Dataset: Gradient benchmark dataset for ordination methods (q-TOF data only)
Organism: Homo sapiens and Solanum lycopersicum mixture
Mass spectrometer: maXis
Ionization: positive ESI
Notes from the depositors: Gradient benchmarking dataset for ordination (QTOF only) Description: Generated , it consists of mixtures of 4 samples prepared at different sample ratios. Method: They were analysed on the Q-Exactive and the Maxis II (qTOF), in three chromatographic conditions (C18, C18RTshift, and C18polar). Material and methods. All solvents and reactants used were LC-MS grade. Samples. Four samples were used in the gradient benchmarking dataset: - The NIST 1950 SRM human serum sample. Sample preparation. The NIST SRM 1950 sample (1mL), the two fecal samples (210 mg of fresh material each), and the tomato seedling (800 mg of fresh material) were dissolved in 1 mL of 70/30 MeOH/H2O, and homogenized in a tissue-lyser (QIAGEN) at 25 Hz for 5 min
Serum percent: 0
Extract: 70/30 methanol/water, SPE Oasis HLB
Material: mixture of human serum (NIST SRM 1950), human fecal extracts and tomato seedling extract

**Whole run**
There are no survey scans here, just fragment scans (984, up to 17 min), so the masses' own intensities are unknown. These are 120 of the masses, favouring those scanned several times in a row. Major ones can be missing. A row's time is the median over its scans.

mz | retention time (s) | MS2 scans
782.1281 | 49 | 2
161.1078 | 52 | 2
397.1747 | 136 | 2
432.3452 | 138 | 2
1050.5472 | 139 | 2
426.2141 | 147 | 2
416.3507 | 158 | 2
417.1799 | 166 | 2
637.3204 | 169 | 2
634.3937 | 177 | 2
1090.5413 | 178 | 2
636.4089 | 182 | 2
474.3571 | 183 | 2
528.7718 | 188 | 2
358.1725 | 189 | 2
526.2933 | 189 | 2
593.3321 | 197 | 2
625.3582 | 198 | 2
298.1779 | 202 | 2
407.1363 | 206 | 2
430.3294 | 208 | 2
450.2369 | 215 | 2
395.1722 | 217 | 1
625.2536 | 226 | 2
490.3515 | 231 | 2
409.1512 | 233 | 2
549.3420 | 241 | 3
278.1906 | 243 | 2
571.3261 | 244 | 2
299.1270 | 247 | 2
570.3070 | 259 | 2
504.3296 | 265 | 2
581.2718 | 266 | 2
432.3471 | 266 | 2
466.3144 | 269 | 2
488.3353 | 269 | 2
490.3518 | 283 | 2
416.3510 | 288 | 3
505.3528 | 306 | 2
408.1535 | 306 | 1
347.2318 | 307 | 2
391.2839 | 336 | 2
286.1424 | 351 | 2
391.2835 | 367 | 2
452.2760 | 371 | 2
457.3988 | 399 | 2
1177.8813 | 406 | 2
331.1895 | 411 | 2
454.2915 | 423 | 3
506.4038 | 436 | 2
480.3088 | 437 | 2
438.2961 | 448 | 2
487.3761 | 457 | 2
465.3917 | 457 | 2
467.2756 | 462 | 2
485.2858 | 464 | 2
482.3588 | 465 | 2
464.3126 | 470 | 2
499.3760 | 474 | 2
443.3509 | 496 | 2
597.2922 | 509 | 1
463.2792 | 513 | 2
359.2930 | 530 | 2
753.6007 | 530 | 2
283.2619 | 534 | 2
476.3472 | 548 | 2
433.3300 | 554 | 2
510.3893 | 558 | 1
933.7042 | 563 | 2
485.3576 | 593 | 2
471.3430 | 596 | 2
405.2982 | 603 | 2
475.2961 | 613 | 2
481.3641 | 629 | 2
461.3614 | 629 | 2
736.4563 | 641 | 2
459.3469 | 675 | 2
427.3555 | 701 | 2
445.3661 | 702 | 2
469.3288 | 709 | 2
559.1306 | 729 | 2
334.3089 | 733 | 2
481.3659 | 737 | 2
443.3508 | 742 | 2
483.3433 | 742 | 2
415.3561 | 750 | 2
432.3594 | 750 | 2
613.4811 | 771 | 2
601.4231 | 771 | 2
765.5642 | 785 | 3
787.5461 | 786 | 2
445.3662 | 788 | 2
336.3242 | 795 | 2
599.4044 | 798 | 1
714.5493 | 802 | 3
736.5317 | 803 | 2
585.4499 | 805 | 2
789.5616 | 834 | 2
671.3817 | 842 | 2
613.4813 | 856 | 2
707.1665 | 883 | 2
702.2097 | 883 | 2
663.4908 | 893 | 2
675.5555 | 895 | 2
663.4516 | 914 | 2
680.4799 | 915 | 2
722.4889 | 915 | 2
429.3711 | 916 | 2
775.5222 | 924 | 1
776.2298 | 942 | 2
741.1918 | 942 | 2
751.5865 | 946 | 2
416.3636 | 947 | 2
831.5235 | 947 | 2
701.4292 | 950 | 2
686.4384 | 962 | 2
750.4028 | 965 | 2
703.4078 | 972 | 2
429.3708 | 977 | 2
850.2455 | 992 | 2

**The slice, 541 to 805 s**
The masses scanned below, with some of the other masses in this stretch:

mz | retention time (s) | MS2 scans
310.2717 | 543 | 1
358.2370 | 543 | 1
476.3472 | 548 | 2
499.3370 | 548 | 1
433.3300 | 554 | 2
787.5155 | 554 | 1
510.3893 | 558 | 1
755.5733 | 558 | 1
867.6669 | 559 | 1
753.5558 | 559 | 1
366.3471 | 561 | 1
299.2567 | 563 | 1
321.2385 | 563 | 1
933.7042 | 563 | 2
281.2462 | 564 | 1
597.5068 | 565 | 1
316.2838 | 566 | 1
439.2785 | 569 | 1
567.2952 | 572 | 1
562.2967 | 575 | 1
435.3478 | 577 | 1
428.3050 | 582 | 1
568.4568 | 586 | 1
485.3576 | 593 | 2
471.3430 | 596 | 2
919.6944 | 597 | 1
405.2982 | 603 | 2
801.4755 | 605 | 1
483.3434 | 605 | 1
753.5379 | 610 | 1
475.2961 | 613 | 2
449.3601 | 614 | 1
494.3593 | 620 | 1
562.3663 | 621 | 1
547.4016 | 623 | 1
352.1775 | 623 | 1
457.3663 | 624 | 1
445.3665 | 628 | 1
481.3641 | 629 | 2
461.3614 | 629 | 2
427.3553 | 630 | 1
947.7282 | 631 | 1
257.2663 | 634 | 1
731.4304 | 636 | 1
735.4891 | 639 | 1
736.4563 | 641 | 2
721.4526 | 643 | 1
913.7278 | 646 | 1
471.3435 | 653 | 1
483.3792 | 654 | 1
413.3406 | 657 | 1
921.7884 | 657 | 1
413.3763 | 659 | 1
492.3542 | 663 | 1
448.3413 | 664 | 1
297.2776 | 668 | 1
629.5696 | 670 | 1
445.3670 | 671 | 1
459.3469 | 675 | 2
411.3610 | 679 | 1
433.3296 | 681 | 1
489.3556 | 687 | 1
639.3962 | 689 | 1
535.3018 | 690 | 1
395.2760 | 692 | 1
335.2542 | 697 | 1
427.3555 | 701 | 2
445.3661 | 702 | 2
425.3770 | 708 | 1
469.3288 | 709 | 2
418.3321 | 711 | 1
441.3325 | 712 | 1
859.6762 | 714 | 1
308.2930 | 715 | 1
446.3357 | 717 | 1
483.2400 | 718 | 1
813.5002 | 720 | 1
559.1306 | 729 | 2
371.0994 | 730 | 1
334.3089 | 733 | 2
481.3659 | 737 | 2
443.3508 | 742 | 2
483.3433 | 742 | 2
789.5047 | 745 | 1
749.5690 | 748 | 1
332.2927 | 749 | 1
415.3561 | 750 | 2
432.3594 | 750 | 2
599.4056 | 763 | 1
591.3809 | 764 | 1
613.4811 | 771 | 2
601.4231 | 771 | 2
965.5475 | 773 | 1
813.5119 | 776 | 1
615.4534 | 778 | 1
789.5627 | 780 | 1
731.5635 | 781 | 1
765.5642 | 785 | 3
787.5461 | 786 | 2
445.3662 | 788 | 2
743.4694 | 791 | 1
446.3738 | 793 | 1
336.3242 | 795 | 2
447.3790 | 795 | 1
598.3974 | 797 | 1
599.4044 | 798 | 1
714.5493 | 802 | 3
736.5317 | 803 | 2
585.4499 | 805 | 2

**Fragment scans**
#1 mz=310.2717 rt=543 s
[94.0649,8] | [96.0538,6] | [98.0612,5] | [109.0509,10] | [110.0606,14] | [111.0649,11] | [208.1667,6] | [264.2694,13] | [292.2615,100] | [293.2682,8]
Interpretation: Composition C19H36NO2+; not identified further. A better scan would help confirm this.
Annotated peaks:
  292.2615 = C19H34NO+ (H2O lost)
  264.2694 = C18H34N+ (CH2O2 lost)
  110.0606 = C6H8NO+
  94.0649 = C6H8N+

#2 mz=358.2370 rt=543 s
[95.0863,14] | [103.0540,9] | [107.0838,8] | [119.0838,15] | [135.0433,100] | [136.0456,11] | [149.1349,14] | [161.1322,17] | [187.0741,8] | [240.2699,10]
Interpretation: Composition C22H32NO3+; not identified further.
Annotated peaks:
  187.0741 = C12H11O2+
  161.1322 = C12H17+
  135.0433 = C8H7O2+
  103.0540 = C8H7+
  95.0863 = C7H11+

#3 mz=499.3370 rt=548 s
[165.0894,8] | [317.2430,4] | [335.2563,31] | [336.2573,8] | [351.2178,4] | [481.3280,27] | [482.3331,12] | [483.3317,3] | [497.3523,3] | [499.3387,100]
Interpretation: C29H48NaO5+; most likely C29H48O5 as [M+Na]+. No structure assigned. Class: Prenol lipids.
Ranked candidates for C29H48O5 [M+Na]+:
  0.20 CC1=C(C)C(=O)C(CCC(C)(O)CCCC(C)CCCC(C)CCCC(C)C(=O)O)=C(C)C1=O
  0.14 Cc1c(C)c2c(c(C)c1O)CCC(C)(CCCC(C)CCCC(C)(O)CCCC(C)C(=O)O)O2 (in silico)
  0.66 none of these
Annotated peaks:
  499.3387 = C29H48NaO5+ (precursor)
  481.3280 = C29H46NaO4+ (H2O lost)
  351.2178 = C20H31O5+
  317.2430 = C19H34NaO2+
  165.0894 = C8H14NaO2+

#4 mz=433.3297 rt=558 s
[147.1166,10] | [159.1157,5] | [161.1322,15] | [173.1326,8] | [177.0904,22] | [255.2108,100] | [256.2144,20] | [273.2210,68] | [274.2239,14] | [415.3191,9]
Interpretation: Composition C27H45O4+; not identified further.
Annotated peaks:
  415.3191 = C27H43O3+ (H2O lost)
  273.2210 = C19H29O+
  255.2108 = C19H27+
  177.0904 = C11H13O2+
  173.1326 = C13H17+
  161.1322 = C12H17+
  159.1157 = C12H15+
  147.1166 = C11H15+

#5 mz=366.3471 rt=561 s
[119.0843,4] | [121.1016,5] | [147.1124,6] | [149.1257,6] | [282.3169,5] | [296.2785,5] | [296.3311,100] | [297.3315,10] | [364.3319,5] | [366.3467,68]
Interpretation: Small ions: 147.1124 C6H15N2O2+. Candidate ion formulas, none certain: C22H44N3O+, score 0.30. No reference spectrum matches.

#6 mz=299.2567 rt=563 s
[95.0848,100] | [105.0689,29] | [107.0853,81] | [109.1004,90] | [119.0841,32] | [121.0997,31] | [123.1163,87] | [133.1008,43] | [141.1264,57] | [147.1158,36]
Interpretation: Composition C18H35O3+; not identified further. Class: Fatty Acyls.
Annotated peaks:
  147.1158 = C11H15+
  141.1264 = C9H17O+
  133.1008 = C10H13+
  123.1163 = C9H15+
  109.1004 = C8H13+
  107.0853 = C8H11+
  105.0689 = C8H9+
  95.0848 = C7H11+

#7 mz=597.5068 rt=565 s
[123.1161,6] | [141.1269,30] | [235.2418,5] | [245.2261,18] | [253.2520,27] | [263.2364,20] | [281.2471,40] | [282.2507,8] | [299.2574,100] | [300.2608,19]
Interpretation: Composition C36H69O6+; not identified further.
Annotated peaks:
  299.2574 = C18H35O3+
  281.2471 = C18H33O2+
  263.2364 = C18H31O+
  253.2520 = C17H33O+
  245.2261 = C18H29+
  235.2418 = C17H31+
  141.1269 = C9H17O+
  123.1161 = C9H15+

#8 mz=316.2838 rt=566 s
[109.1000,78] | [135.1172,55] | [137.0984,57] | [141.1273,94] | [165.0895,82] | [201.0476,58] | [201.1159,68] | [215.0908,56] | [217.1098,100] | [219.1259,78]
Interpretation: Best ion formula, uncertain: C18H38NO3+. Some main peaks are unassigned, so the spectrum may be mixed.

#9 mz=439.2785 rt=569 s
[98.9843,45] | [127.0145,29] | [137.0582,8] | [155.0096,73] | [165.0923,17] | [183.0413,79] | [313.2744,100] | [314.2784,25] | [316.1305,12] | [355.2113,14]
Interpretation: C21H44O7P+; most likely C21H43O7P as [M+H]+. No structure assigned. Class: Glycerophospholipids.
Ranked candidates for C21H43O7P [M+H]+:
  0.57 CCCCCCCCCCCCCCCC(=O)OCC(O)COP(=O)(O)OCC
  0.07 CCCCCCCCCCCCCCCC(=O)OCC(O)COP(=O)(OC)OC
  0.36 none of these
Annotated peaks:
  313.2744 = C19H37O3+
  183.0413 = C5H12O5P+
  155.0096 = C3H8O5P+
  127.0145 = C2H8O4P+
  98.9843 = H4O4P+

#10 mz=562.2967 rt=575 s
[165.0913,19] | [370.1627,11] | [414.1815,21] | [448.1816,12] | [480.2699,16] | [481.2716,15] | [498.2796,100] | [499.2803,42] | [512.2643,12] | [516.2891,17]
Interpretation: Neutral losses: CH2O2 + H2O to 498.2796. Formula: undetermined. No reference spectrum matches.

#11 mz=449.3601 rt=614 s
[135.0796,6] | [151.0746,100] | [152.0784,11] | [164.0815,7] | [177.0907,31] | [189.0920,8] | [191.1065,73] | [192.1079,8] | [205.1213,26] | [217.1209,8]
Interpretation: C28H49O4+; most likely C28H48O4 as [M+H]+. No structure assigned. Class: Prenol lipids.
Annotated peaks:
  217.1209 = C14H17O2+
  205.1213 = C13H17O2+
  191.1065 = C12H15O2+
  177.0907 = C11H13O2+
  151.0746 = C9H11O2+
  135.0796 = C9H11O+

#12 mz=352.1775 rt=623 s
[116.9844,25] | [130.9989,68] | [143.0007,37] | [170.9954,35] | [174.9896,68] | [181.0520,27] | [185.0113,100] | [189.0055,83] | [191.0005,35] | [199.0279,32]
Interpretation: Best ion formula, uncertain: C18H27ClN3O2+.

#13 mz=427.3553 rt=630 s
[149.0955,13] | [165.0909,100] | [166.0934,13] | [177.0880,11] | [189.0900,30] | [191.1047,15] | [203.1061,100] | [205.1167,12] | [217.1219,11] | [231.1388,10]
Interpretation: Composition C29H47O2+; not identified further. Class: Prenol lipids.
Ranked candidates:
  0.21 CC(C)=CCCC(C)=CCCC(C)CCCC1(C)CCc2c(C)c(O)c(C)c(C)c2O1 as [M+H]+
  0.07 Cc1c(C)c2c(c(C)c1O)CC(=O)C(C)(CCCC(C)CCCC(C)CCCC(C)C)O2 as [M+H-H2O]+
  0.72 none of these
Annotated peaks:
  231.1388 = C15H19O2+
  217.1219 = C14H17O2+
  203.1061 = C13H15O2+
  189.0900 = C12H13O2+
  165.0909 = C10H13O2+
  149.0955 = C10H13O+

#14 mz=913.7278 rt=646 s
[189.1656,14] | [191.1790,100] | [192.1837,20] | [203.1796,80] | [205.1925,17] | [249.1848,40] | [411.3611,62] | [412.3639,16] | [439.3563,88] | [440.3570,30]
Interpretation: Composition C60H97O6+; not identified further.
Annotated peaks:
  439.3563 = C30H47O2+
  411.3611 = C29H47O+
  249.1848 = C16H25O2+
  203.1796 = C15H23+
  191.1790 = C14H23+

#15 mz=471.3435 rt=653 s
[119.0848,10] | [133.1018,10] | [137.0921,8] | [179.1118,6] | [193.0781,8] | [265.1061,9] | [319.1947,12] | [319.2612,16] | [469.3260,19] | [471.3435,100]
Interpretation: Best ion formula, uncertain: C28H48NaO4+. A better scan would help confirm this.

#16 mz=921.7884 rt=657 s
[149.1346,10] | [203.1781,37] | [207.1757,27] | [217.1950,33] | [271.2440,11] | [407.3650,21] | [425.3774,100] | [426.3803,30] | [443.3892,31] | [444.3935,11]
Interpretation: Composition C60H105O6+; not identified further.
Annotated peaks:
  443.3892 = C30H51O2+
  425.3774 = C30H49O+
  407.3650 = C30H47+
  217.1950 = C16H25+
  203.1781 = C15H23+

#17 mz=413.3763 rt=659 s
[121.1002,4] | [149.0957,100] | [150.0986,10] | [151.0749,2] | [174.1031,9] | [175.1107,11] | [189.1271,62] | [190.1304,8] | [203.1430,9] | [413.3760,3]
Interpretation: Composition C29H49O+; not identified further. Class: Prenol lipids.
Annotated peaks:
  413.3760 = C29H49O+ (precursor)
  203.1430 = C14H19O+
  189.1271 = C13H17O+
  175.1107 = C12H15O+
  149.0957 = C10H13O+
  121.1002 = C9H13+

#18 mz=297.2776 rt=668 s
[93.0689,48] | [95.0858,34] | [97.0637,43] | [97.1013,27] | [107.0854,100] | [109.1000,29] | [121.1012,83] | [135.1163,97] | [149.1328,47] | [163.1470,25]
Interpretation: Lipid FA 18:1 methyl ester (C19H36O2, [M+H]+); chains and positions are not fixed.
Annotated peaks:
  163.1470 = C12H19+
  149.1328 = C11H17+
  135.1163 = C10H15+
  121.1012 = C9H13+
  107.0854 = C8H11+
  97.1013 = C7H13+
  97.0637 = C6H9O+
  95.0858 = C7H11+
  93.0689 = C7H9+

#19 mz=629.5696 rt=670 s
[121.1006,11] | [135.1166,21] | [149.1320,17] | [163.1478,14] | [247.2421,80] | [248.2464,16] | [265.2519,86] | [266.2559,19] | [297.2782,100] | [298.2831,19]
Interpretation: Composition C38H77O6+; not identified further.
Annotated peaks:
  297.2782 = C19H37O2+
  265.2519 = C18H33O+
  247.2421 = C18H31+
  163.1478 = C12H19+
  149.1320 = C11H17+
  135.1166 = C10H15+
  121.1006 = C9H13+

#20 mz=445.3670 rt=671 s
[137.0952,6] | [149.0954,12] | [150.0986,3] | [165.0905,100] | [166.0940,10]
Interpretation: C29H49O3+; most likely C29H48O3 as [M+H]+. No structure assigned. Class: Prenol lipids.
Ranked candidates for C29H48O3 [M+H]+:
  0.09 Cc1c(C)c2c(c(C)c1O)CCC(C)(CCCC(C)CCCC(C)CCCC(C)C=O)O2 (in silico)
  0.04 Cc1c(C)c2c(c(C)c1O)CCC(C)(CCCC(C)CCCC(C)CCCC1(C)CO1)O2 (in silico)
  0.03 Cc1c(C)c2c(c(C)c1O)CC(=O)C(C)(CCCC(C)CCCC(C)CCCC(C)C)O2
  0.84 none of these
Annotated peaks:
  165.0905 = C10H13O2+
  149.0954 = C10H13O+
  137.0952 = C9H13O+

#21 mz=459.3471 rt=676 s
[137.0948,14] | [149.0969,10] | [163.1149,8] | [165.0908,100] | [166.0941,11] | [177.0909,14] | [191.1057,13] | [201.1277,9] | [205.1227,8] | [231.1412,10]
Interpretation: Composition C29H47O4+; not identified further. Class: Prenol lipids.
Annotated peaks:
  205.1227 = C13H17O2+
  201.1277 = C14H17O+
  191.1057 = C12H15O2+
  177.0909 = C11H13O2+
  165.0908 = C10H13O2+

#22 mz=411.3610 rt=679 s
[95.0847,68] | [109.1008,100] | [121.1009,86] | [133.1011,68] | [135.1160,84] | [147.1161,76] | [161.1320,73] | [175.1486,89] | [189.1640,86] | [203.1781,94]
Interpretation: Composition C29H47O+; not identified further. Class: Prenol lipids.
Annotated peaks:
  203.1781 = C15H23+
  189.1640 = C14H21+
  175.1486 = C13H19+
  161.1320 = C12H17+
  147.1161 = C11H15+
  135.1160 = C10H15+
  133.1011 = C10H13+
  121.1009 = C9H13+
  109.1008 = C8H13+
  95.0847 = C7H11+

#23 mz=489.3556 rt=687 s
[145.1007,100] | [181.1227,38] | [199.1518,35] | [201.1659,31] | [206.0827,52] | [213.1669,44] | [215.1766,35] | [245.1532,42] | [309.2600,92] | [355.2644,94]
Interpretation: C30H49O5+; most likely C30H48O5 as [M+H]+. No structure assigned. Some main peaks are unassigned, so the spectrum may be mixed.

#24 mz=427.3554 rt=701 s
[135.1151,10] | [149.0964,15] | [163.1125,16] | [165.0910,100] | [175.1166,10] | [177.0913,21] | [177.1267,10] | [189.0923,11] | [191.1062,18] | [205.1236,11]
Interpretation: Composition C29H47O2+; not identified further. Class: Prenol lipids.
Ranked candidates for C29H46O2 [M+H]+:
  0.33 CC(C)=CCCC(C)=CCCC(C)CCCC1(C)CCc2c(C)c(O)c(C)c(C)c2O1
  0.67 none of these
Annotated peaks:
  191.1062 = C12H15O2+
  177.1267 = C12H17O+
  177.0913 = C11H13O2+
  165.0910 = C10H13O2+
  163.1125 = C11H15O+
  149.0964 = C10H13O+

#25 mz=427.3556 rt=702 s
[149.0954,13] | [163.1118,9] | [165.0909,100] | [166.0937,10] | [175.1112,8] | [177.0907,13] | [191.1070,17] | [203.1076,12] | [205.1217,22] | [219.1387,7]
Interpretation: Composition C29H47O2+; not identified further. Class: Prenol lipids.
Ranked candidates for C29H46O2 [M+H]+:
  0.35 CC(C)=CCCC(C)=CCCC(C)CCCC1(C)CCc2c(C)c(O)c(C)c(C)c2O1
  0.65 none of these
Annotated peaks:
  219.1387 = C14H19O2+
  205.1217 = C13H17O2+
  203.1076 = C13H15O2+
  191.1070 = C12H15O2+
  177.0907 = C11H13O2+
  175.1112 = C12H15O+
  165.0909 = C10H13O2+
  163.1118 = C11H15O+
  149.0954 = C10H13O+

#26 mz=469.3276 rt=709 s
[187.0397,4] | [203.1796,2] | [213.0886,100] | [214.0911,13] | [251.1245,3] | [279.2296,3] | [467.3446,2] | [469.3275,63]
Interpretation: Composition C28H46NaO4+; not identified further. This ion alone may not settle the call.
Annotated peaks:
  469.3275 = C28H46NaO4+ (precursor)
  213.0886 = C12H14NaO2+

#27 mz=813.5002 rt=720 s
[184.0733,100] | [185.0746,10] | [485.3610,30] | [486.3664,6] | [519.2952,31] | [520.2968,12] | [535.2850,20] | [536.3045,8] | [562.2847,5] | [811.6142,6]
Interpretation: Best ion formula, uncertain: C42H74N2O11P+.
Annotated peaks:
  184.0733 = C5H15NO4P+

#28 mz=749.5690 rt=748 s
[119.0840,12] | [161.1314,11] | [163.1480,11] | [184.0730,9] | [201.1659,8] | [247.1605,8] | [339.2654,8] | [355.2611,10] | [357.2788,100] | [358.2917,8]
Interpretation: Composition C48H77O6+; not identified further.
Annotated peaks:
  357.2788 = C24H37O2+
  355.2611 = C24H35O2+
  163.1480 = C12H19+
  161.1314 = C12H17+

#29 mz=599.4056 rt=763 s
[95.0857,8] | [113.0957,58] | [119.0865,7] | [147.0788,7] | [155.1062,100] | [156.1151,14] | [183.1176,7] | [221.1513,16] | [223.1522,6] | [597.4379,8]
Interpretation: Small ions: 95.0857 C7H11+. Formula: undetermined. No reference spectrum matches.

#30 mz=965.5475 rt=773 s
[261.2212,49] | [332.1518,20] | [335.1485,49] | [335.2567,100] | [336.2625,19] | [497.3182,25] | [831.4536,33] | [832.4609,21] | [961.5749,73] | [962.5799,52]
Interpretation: Formula: undetermined. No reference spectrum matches.

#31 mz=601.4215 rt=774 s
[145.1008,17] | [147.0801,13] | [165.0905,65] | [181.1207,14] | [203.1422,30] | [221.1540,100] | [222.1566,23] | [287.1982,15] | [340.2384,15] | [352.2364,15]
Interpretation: Best ion formula, uncertain: C40H57O4+.
Annotated peaks:
  340.2384 = C23H32O2+•
  221.1540 = C14H21O2+
  203.1422 = C14H19O+
  165.0905 = C10H13O2+
  147.0801 = C10H11O+
  145.1008 = C11H13+

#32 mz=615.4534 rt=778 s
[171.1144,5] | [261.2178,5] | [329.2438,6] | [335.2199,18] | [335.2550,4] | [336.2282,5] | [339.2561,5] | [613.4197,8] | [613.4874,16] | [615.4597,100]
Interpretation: Formula: undetermined. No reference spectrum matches.

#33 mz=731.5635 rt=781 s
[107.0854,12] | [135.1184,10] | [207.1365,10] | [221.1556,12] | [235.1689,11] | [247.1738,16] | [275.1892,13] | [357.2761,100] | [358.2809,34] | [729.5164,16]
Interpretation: Best ion formula, uncertain: C48H75O5+. A better scan would help confirm this.

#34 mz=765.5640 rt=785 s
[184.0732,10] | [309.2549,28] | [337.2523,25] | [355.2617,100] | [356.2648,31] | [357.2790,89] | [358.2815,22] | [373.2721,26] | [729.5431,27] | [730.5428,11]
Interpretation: Best ion formula, uncertain: C48H77O7+.
Ranked candidates for C48H76O7 [M+H]+:
  0.20 CC(CCC(=O)OC1CCC2(C)C(CCC3C2CC(O)C2(C)C(C(C)CCC(=O)O)CCC32)C1)C1CCC2C3CCC4CC(O)CCC4(C)C3CC(=O)C12C
  0.80 none of these
Annotated peaks:
  729.5431 = C48H73O5+ (2 H2O lost)
  373.2721 = C24H37O3+
  357.2790 = C24H37O2+
  355.2617 = C24H35O2+
  337.2523 = C24H33O+

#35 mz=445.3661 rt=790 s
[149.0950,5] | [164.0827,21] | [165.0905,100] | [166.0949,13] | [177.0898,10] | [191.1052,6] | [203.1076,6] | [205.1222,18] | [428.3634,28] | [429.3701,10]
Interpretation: Composition C29H49O3+; not identified further. Class: Prenol lipids.
Annotated peaks:
  428.3634 = C29H48O2+•
  205.1222 = C13H17O2+
  177.0898 = C11H13O2+
  165.0905 = C10H13O2+
  164.0827 = C10H12O2+•
  149.0950 = C10H13O+

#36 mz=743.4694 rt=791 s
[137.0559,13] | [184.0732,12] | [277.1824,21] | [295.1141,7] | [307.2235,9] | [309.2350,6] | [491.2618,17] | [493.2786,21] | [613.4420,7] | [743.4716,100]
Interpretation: Formula: undetermined. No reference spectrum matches.

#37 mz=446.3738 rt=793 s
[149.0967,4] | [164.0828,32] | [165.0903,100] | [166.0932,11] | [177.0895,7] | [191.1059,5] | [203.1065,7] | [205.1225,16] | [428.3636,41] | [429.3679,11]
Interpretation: Neutral losses: H2O to 428.3636. Candidate ion formulas, none certain: C27H48N3O2+, score 0.87. If right, neutral C27H47N3O2, [M+H]+. Under C27H48N3O2+: assigned ions: 428.3636 C27H46N3O+, 205.1225 C13H17O2+, 203.1065 C13H15O2+, 191.1059 C12H15O2+, 165.0903 C10H13O2+, 149.0967 C10H13O+. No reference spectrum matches.

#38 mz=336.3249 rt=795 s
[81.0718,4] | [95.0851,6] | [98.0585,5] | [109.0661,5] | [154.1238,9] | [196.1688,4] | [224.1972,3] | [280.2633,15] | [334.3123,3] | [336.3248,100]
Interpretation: Probably FA 18:2 amide of isobutylamine, C22H41NO, as [M+H]+.

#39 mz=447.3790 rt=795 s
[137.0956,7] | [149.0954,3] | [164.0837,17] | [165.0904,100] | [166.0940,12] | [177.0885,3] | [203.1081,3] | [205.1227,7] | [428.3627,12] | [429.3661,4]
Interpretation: Candidate ion formulas, none certain: C24H51N2O5+, score 0.32. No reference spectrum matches.

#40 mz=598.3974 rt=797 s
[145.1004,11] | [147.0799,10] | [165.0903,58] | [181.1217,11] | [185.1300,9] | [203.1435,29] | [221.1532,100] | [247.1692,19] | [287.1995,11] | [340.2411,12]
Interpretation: Small ions: 145.1004 C11H13+. Formula: undetermined. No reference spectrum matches.

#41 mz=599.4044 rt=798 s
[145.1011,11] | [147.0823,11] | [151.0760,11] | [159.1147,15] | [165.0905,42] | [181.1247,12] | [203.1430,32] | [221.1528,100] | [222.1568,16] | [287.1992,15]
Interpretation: Best ion formula, uncertain: C40H55O4+. Class: Prenol lipids.
Annotated peaks:
  287.1992 = C19H27O2+
  221.1528 = C14H21O2+
  203.1430 = C14H19O+
  165.0905 = C10H13O2+
  151.0760 = C9H11O2+
  145.1011 = C11H13+

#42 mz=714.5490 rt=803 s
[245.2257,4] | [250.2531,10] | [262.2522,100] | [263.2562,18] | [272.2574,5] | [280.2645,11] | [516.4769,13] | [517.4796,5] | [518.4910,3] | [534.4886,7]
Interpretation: C40H76NO9+; most likely C40H75NO9 as [M+H]+. No structure assigned. Class: Sphingolipids.
Annotated peaks:
  534.4886 = C34H64NO3+
  516.4769 = C34H62NO2+
  280.2645 = C18H34NO+
  272.2574 = C16H34NO2+
  262.2522 = C18H32N+
  250.2531 = C17H32N+
  245.2257 = C18H29+

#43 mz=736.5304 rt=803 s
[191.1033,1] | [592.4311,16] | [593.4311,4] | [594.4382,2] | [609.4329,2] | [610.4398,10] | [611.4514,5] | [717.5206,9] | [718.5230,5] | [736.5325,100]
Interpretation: Appears at about the same time as scan 42, and the two masses fit one molecule, C40H75NO9, as [M+H]+ there and [M+Na]+ here. From this scan alone: Neutral losses: H2O to 718.5230. Candidate ion formulas, none certain: C42H74NO9+, score 0.67. If right, neutral C42H73NO9, [M+H]+. Under C42H74NO9+: fragment formulas: 718.5230 C42H72NO8+, 611.4514 C35H63O8+, 609.4329 C35H61O8+. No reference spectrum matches.

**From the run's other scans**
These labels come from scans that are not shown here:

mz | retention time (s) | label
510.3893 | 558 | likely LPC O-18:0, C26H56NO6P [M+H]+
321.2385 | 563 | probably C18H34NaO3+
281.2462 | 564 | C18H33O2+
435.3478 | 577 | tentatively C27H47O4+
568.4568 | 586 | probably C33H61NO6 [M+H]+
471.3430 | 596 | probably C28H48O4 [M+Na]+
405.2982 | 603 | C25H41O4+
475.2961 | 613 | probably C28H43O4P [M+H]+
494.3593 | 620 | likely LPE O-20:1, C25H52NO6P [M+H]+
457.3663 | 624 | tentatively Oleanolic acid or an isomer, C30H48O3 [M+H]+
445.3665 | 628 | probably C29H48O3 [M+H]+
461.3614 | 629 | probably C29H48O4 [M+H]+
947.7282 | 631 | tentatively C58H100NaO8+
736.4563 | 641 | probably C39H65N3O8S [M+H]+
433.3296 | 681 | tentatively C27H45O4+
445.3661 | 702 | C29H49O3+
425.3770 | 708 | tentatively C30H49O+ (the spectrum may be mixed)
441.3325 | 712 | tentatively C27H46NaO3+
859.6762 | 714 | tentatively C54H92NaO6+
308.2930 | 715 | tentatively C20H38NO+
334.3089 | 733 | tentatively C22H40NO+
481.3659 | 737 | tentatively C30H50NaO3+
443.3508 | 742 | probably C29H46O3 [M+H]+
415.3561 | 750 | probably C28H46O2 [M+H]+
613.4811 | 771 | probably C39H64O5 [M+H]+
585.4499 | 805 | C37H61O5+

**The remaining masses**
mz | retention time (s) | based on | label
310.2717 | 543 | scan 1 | probably C19H36NO2+
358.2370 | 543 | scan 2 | C22H32NO3+
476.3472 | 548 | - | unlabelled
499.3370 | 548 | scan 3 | probably C29H48O5 [M+Na]+
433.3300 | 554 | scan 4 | C27H45O4+
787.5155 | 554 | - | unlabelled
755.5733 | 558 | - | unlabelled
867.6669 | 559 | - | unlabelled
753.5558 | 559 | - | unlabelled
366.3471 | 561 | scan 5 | unlabelled
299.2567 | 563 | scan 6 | C18H35O3+
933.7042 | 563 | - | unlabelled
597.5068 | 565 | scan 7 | C36H69O6+
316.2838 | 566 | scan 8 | tentatively C18H38NO3+ (the spectrum may be mixed)
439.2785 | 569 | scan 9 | probably C21H43O7P [M+H]+
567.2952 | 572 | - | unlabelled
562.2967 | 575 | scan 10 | unlabelled
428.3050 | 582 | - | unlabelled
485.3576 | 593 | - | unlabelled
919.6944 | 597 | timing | probably [2M+Na]+ of the molecule that gives 471.3430 (C28H48O4)
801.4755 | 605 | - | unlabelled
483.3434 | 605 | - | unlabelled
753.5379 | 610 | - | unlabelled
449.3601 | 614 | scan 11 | probably C28H48O4 [M+H]+
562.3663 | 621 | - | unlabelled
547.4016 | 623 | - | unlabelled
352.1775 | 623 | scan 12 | tentatively C18H27ClN3O2+
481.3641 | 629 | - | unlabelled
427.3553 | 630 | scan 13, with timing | probably [M+H-H2O]+ of the molecule that gives 445.3665 (C29H48O3)
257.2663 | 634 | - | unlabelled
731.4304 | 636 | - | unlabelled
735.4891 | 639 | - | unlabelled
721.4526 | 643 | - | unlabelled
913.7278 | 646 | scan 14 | C60H97O6+
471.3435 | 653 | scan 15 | tentatively C28H48NaO4+
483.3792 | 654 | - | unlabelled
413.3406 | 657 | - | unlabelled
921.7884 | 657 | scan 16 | C60H105O6+
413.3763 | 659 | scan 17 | C29H49O+
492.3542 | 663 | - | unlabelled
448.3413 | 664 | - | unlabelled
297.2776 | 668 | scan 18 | FA 18:1 methyl ester, C19H36O2 [M+H]+
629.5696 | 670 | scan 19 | C38H77O6+
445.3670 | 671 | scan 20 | probably C29H48O3 [M+H]+
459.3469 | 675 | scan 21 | C29H47O4+
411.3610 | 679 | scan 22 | C29H47O+
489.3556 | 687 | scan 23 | probably C30H48O5 [M+H]+ (the spectrum may be mixed)
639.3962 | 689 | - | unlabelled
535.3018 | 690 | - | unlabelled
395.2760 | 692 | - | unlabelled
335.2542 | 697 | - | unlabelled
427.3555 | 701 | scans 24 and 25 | C29H47O2+
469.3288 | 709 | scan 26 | probably C28H46NaO4+
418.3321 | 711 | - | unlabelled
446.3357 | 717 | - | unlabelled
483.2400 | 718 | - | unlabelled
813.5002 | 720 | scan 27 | tentatively C42H74N2O11P+
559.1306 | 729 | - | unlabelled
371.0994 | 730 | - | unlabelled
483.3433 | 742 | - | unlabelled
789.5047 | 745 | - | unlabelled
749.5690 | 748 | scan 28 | C48H77O6+
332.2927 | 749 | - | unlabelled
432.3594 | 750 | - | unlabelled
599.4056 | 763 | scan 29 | unlabelled
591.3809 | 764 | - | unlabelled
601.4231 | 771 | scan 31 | tentatively C40H57O4+
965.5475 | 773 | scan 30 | unlabelled
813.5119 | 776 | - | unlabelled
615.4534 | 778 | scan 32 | unlabelled
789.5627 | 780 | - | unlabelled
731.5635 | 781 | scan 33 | tentatively C48H75O5+
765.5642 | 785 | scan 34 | tentatively C48H77O7+
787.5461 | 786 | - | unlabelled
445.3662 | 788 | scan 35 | C29H49O3+
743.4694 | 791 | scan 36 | unlabelled
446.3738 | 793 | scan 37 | unlabelled
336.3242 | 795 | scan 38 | likely FA 18:2 amide of isobutylamine, C22H41NO [M+H]+
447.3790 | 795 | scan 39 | unlabelled
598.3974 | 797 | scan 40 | unlabelled
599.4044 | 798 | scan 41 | tentatively C40H55O4+
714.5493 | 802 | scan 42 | probably C40H75NO9 [M+H]+
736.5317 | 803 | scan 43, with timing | probably [M+Na]+ of the molecule that gives 714.5493 (C40H75NO9)

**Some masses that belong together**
- At 596 s, 2 masses probably come from one molecule, C28H48O4: 471.3430 [M+Na]+ and 919.6944 [2M+Na]+.
- At 628 s, 2 masses probably come from one molecule, C29H48O3: 445.3665 [M+H]+ and 427.3553 [M+H-H2O]+.
- At 802 s, 2 masses probably come from one molecule, C40H75NO9: 714.5493 [M+H]+ and 736.5317 [M+Na]+.